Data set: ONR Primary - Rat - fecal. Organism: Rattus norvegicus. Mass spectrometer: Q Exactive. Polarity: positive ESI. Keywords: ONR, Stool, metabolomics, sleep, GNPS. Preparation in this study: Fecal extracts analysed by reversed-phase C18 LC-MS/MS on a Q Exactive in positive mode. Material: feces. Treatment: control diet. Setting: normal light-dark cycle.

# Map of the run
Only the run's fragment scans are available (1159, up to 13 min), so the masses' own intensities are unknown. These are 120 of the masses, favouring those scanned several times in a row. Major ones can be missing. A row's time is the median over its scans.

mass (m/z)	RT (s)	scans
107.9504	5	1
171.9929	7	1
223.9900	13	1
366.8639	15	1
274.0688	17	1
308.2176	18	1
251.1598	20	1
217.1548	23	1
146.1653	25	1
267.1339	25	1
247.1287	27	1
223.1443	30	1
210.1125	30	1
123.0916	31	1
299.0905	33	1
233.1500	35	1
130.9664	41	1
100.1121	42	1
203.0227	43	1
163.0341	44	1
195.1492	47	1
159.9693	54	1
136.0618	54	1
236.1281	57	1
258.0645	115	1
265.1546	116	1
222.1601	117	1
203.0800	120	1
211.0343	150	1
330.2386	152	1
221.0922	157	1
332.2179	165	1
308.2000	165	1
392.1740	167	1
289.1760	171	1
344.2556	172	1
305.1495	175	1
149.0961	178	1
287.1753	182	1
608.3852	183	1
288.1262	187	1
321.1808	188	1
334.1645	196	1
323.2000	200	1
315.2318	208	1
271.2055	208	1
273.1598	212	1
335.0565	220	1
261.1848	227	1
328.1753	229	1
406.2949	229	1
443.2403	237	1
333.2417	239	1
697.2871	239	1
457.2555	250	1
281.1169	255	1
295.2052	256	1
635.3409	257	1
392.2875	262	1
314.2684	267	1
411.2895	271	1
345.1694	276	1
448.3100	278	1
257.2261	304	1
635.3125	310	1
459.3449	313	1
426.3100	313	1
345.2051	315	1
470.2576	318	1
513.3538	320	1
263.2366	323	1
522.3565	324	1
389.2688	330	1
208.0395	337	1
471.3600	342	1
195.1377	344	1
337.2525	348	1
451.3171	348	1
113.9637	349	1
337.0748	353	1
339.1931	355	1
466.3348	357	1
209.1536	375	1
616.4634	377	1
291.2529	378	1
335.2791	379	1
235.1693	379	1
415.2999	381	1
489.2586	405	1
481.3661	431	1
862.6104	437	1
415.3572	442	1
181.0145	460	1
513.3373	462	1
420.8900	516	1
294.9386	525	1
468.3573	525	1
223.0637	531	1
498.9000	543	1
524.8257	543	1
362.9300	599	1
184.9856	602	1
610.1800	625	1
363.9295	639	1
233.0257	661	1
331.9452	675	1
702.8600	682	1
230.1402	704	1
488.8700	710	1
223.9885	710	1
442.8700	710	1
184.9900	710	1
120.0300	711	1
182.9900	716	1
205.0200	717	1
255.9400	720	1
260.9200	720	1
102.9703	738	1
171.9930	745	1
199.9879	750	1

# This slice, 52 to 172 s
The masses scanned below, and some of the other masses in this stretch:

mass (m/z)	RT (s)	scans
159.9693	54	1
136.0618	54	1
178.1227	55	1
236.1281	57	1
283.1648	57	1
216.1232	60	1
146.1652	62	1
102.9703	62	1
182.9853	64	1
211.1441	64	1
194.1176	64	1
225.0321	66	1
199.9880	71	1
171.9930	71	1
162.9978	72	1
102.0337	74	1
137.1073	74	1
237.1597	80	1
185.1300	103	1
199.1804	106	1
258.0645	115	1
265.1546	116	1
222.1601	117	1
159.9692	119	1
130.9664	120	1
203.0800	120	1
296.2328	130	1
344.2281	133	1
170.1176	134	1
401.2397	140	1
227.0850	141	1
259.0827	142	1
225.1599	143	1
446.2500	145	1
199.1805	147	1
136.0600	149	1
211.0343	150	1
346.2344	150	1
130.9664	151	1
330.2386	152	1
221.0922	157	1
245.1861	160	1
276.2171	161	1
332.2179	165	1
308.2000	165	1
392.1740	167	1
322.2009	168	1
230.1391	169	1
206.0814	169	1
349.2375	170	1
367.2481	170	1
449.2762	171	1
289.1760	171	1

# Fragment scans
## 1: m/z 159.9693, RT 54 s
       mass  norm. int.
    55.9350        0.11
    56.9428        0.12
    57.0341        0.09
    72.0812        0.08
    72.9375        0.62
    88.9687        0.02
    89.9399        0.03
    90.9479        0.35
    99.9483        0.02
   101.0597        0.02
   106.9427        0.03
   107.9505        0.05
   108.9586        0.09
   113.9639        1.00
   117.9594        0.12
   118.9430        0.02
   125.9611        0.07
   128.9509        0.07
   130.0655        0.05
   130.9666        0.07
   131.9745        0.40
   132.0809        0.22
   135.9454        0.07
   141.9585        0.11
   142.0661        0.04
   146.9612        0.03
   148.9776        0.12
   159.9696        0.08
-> Likely inorganic or metal-containing ion.

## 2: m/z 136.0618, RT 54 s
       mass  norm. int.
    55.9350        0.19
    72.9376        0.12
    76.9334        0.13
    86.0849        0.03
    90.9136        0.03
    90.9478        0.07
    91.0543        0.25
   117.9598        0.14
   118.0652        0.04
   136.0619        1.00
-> Likely inorganic or metal-containing ion. This scan alone may not settle the call.

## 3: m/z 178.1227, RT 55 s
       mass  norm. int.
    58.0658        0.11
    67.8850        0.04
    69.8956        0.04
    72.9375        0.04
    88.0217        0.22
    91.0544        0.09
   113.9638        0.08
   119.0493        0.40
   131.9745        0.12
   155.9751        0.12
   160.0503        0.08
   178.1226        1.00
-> Losses from the precursor: C3H9N to 119.0493. The ion is C11H16NO+.

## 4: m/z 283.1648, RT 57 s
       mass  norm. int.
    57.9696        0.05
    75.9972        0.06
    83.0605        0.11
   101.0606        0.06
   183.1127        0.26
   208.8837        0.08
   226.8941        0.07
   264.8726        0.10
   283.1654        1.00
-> Tentative composition C14H23N2O4+. Another ion of the same compound would help confirm this.

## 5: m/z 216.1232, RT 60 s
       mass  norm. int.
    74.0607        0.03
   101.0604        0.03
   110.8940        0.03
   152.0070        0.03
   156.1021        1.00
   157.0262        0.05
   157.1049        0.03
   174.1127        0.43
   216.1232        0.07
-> Losses from the precursor: C2H2O to 174.1127, C2H4O2 to 156.1021. Likely formula C10H17NO4 ([M+H]+, ion C10H18NO4+).

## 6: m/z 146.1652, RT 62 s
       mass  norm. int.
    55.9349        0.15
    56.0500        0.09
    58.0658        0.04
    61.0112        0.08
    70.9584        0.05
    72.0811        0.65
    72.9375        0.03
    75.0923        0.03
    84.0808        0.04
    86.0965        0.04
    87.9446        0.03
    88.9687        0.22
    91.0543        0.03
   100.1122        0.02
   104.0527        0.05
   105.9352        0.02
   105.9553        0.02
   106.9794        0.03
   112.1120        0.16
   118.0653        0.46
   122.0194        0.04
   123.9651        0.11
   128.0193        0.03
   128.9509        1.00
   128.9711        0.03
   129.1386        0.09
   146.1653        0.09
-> The ion is C7H20N3+. Much of the strong signal is not assigned to this ion.

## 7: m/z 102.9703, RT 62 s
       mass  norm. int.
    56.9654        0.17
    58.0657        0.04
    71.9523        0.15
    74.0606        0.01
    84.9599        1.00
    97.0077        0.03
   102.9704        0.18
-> Likely inorganic or metal-containing ion.

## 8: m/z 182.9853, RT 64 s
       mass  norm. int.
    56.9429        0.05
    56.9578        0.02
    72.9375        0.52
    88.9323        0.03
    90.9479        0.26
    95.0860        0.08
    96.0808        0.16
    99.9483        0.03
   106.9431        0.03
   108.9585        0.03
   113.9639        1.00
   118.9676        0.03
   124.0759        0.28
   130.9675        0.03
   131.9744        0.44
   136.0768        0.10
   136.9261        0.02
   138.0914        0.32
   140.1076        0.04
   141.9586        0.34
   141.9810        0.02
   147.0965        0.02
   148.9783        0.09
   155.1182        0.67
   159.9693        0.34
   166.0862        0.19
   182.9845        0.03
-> Likely inorganic or metal-containing ion.

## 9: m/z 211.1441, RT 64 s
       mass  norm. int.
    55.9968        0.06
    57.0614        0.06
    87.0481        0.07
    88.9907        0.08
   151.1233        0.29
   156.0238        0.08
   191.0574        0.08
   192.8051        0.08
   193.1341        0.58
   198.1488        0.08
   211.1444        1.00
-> Losses from the precursor: H2O to 193.1341, C2H4O2 to 151.1233. Likely formula C11H18N2O2 ([M+H]+, ion C11H19N2O2+).

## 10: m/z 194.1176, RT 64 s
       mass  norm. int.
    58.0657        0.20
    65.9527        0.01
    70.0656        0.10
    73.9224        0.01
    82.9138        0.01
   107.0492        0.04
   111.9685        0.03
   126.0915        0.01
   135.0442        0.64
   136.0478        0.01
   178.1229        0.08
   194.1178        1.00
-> Losses from the precursor: C3H9N to 135.0442. [M]+ of C11H16NO2; a weak lead is (4-carboxyphenyl)methyl-trimethylazanium, C[N+](C)(C)Cc1ccc(C(=O)O)cc1 or something close to it.
Ranked candidates for C11H16NO2 [M]+: (4-carboxyphenyl)methyl-trimethylazanium, C[N+](C)(C)Cc1ccc(C(=O)O)cc1 0.48 | (3-carboxyphenyl)methyl-trimethylazanium, C[N+](C)(C)Cc1cccc(C(=O)O)c1 0.06 | other 0.46

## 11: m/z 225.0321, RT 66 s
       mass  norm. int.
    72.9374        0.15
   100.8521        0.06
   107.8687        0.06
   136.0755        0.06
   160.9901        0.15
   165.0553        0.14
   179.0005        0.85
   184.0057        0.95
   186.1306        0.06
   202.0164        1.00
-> Probably not a sample metabolite as such: iron adduct ion, FeC8H13N2O2+.

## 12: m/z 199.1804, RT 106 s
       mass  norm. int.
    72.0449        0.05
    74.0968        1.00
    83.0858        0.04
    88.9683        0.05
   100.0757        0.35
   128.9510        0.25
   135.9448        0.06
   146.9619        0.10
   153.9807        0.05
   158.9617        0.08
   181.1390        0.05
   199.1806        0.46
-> Likely formula C11H22N2O ([M+H]+, ion C11H23N2O+). Likely class: Organic carbonic acids and derivatives.
Ranked candidates for C11H22N2O [M+H]+: 3-cyclohexyl-1,1-diethylurea, CCN(CC)C(=O)NC1CCCCC1 0.18 | other 0.82

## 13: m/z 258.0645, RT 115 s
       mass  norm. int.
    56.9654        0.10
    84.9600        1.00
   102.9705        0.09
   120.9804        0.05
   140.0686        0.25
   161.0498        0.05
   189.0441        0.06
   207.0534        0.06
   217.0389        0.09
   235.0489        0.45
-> Probably not a sample metabolite as such: calcium adduct ion, CaC9H16NO5+.

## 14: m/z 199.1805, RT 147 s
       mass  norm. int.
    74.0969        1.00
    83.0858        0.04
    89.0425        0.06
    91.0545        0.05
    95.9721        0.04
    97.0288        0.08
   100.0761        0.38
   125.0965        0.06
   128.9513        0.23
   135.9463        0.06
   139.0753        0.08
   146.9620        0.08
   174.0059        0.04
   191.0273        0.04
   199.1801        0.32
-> Likely formula C11H22N2O ([M+H]+, ion C11H23N2O+). Likely class: Organic carbonic acids and derivatives.
Ranked candidates for C11H22N2O [M+H]+: 3-cyclohexyl-1,1-diethylurea, CCN(CC)C(=O)NC1CCCCC1 0.18 | other 0.82

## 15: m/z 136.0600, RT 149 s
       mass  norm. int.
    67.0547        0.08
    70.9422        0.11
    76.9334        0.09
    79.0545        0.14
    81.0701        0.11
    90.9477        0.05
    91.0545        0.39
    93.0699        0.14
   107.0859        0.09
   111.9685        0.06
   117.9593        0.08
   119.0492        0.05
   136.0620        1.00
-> Low-mass fragments fit 67.0547 C5H7+. No formula scored well. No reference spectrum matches.

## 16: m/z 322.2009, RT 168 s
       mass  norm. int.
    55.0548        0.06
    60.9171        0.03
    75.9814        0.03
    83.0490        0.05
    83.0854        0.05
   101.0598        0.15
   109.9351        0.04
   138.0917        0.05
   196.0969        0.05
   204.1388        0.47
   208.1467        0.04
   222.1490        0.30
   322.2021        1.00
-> The ion is C18H28NO4+.

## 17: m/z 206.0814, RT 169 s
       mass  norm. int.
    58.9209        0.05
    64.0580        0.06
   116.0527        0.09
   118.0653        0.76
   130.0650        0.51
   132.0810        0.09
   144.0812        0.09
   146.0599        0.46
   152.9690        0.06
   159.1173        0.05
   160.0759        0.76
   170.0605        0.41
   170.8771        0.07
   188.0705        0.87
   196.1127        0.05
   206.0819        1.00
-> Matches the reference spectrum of Indolelactic acid. Formula C11H11NO3, ion [M+H]+, structure O=C(O)C(O)Cc1c[nH]c2ccccc12. (Organoheterocyclic compounds / Indoles and derivatives)

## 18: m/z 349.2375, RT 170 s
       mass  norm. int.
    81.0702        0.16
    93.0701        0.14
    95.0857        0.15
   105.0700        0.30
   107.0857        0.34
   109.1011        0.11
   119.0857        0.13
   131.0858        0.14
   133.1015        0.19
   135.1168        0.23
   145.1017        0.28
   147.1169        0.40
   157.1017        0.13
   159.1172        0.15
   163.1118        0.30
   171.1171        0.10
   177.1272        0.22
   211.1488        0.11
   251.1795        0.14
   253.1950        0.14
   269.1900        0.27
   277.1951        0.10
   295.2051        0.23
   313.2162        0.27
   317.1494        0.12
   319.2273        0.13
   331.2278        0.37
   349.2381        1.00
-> The ion is C21H33O4+.

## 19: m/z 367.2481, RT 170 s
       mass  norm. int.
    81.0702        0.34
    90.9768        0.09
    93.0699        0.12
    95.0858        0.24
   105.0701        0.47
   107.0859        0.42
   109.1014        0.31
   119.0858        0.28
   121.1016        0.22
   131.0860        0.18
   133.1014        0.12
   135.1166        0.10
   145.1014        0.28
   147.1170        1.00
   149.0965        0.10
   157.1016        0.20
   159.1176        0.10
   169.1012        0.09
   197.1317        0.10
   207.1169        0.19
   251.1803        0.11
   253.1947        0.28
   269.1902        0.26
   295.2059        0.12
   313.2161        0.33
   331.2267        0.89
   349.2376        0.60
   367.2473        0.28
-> Likely formula C21H34O5 ([M+H]+, ion C21H35O5+).
Ranked candidates for C21H34O5 [M+H]+: Cortolone, CC12CCC(O)CC1CCC1C2C(=O)CC2(C)C1CCC2(O)C(O)CO 0.08 | CC(O)C1(O)CCC2C3CCC4CC(O)CC(O)C4(C)C3C(=O)CC21C (in silico) 0.04 | other 0.88

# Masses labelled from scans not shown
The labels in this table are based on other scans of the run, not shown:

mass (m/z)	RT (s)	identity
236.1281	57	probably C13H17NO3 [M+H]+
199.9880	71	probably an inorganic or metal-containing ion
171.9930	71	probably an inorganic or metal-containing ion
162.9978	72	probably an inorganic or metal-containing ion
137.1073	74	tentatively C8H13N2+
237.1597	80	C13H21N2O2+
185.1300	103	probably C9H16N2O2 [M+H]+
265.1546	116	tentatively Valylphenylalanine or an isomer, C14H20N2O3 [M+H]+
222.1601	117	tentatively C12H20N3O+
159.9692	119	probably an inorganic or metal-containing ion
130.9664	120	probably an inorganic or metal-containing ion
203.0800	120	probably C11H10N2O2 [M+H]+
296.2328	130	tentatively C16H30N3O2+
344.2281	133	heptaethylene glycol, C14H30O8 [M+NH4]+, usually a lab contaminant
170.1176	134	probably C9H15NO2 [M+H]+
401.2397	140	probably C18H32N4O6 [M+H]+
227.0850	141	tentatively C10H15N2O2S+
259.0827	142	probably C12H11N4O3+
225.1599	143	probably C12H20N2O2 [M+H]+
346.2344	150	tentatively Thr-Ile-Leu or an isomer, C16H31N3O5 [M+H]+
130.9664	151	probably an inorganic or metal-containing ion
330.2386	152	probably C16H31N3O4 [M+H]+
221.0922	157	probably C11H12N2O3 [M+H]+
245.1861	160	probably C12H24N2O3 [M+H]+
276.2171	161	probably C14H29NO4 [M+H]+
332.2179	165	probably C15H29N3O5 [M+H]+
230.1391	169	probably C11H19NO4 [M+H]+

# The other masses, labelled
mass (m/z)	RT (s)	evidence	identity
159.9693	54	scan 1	probably an inorganic or metal-containing ion
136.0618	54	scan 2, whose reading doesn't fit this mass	unknown
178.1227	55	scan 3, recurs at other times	probably C11H16NO+ (perhaps background, or a peak's tail)
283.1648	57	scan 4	tentatively C14H23N2O4+
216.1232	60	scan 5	probably C10H17NO4 [M+H]+
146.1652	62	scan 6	probably C7H20N3+ (the spectrum may be mixed)
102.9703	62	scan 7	probably an inorganic or metal-containing ion
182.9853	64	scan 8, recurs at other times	probably an inorganic or metal-containing ion (perhaps background, or a peak's tail)
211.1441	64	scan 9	probably C11H18N2O2 [M+H]+
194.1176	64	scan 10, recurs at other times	tentatively (4-carboxyphenyl)methyl-trimethylazanium or an isomer, C11H16NO2 [M]+, usually a lab contaminant (perhaps background, or a peak's tail)
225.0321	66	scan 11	probably an iron adduct ion
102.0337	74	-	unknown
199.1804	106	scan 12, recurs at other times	probably C11H22N2O [M+H]+ (perhaps background, or a peak's tail)
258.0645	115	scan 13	probably a calcium adduct ion
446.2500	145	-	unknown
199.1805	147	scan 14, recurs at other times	probably C11H22N2O [M+H]+ (perhaps background, or a peak's tail)
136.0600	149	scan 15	unknown
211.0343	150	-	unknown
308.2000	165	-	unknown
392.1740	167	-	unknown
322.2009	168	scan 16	C18H28NO4+
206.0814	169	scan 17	putatively Indolelactic acid, C11H11NO3 [M+H]+
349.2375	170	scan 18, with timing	probably [M+H-H2O]+ of the molecule that gives 367.2481 (C21H34O5)
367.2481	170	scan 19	probably C21H34O5 [M+H]+
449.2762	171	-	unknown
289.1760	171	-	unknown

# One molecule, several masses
- At 170 s, 2 masses probably come from one molecule, C21H34O5: 367.2481 [M+H]+ and 349.2375 [M+H-H2O]+.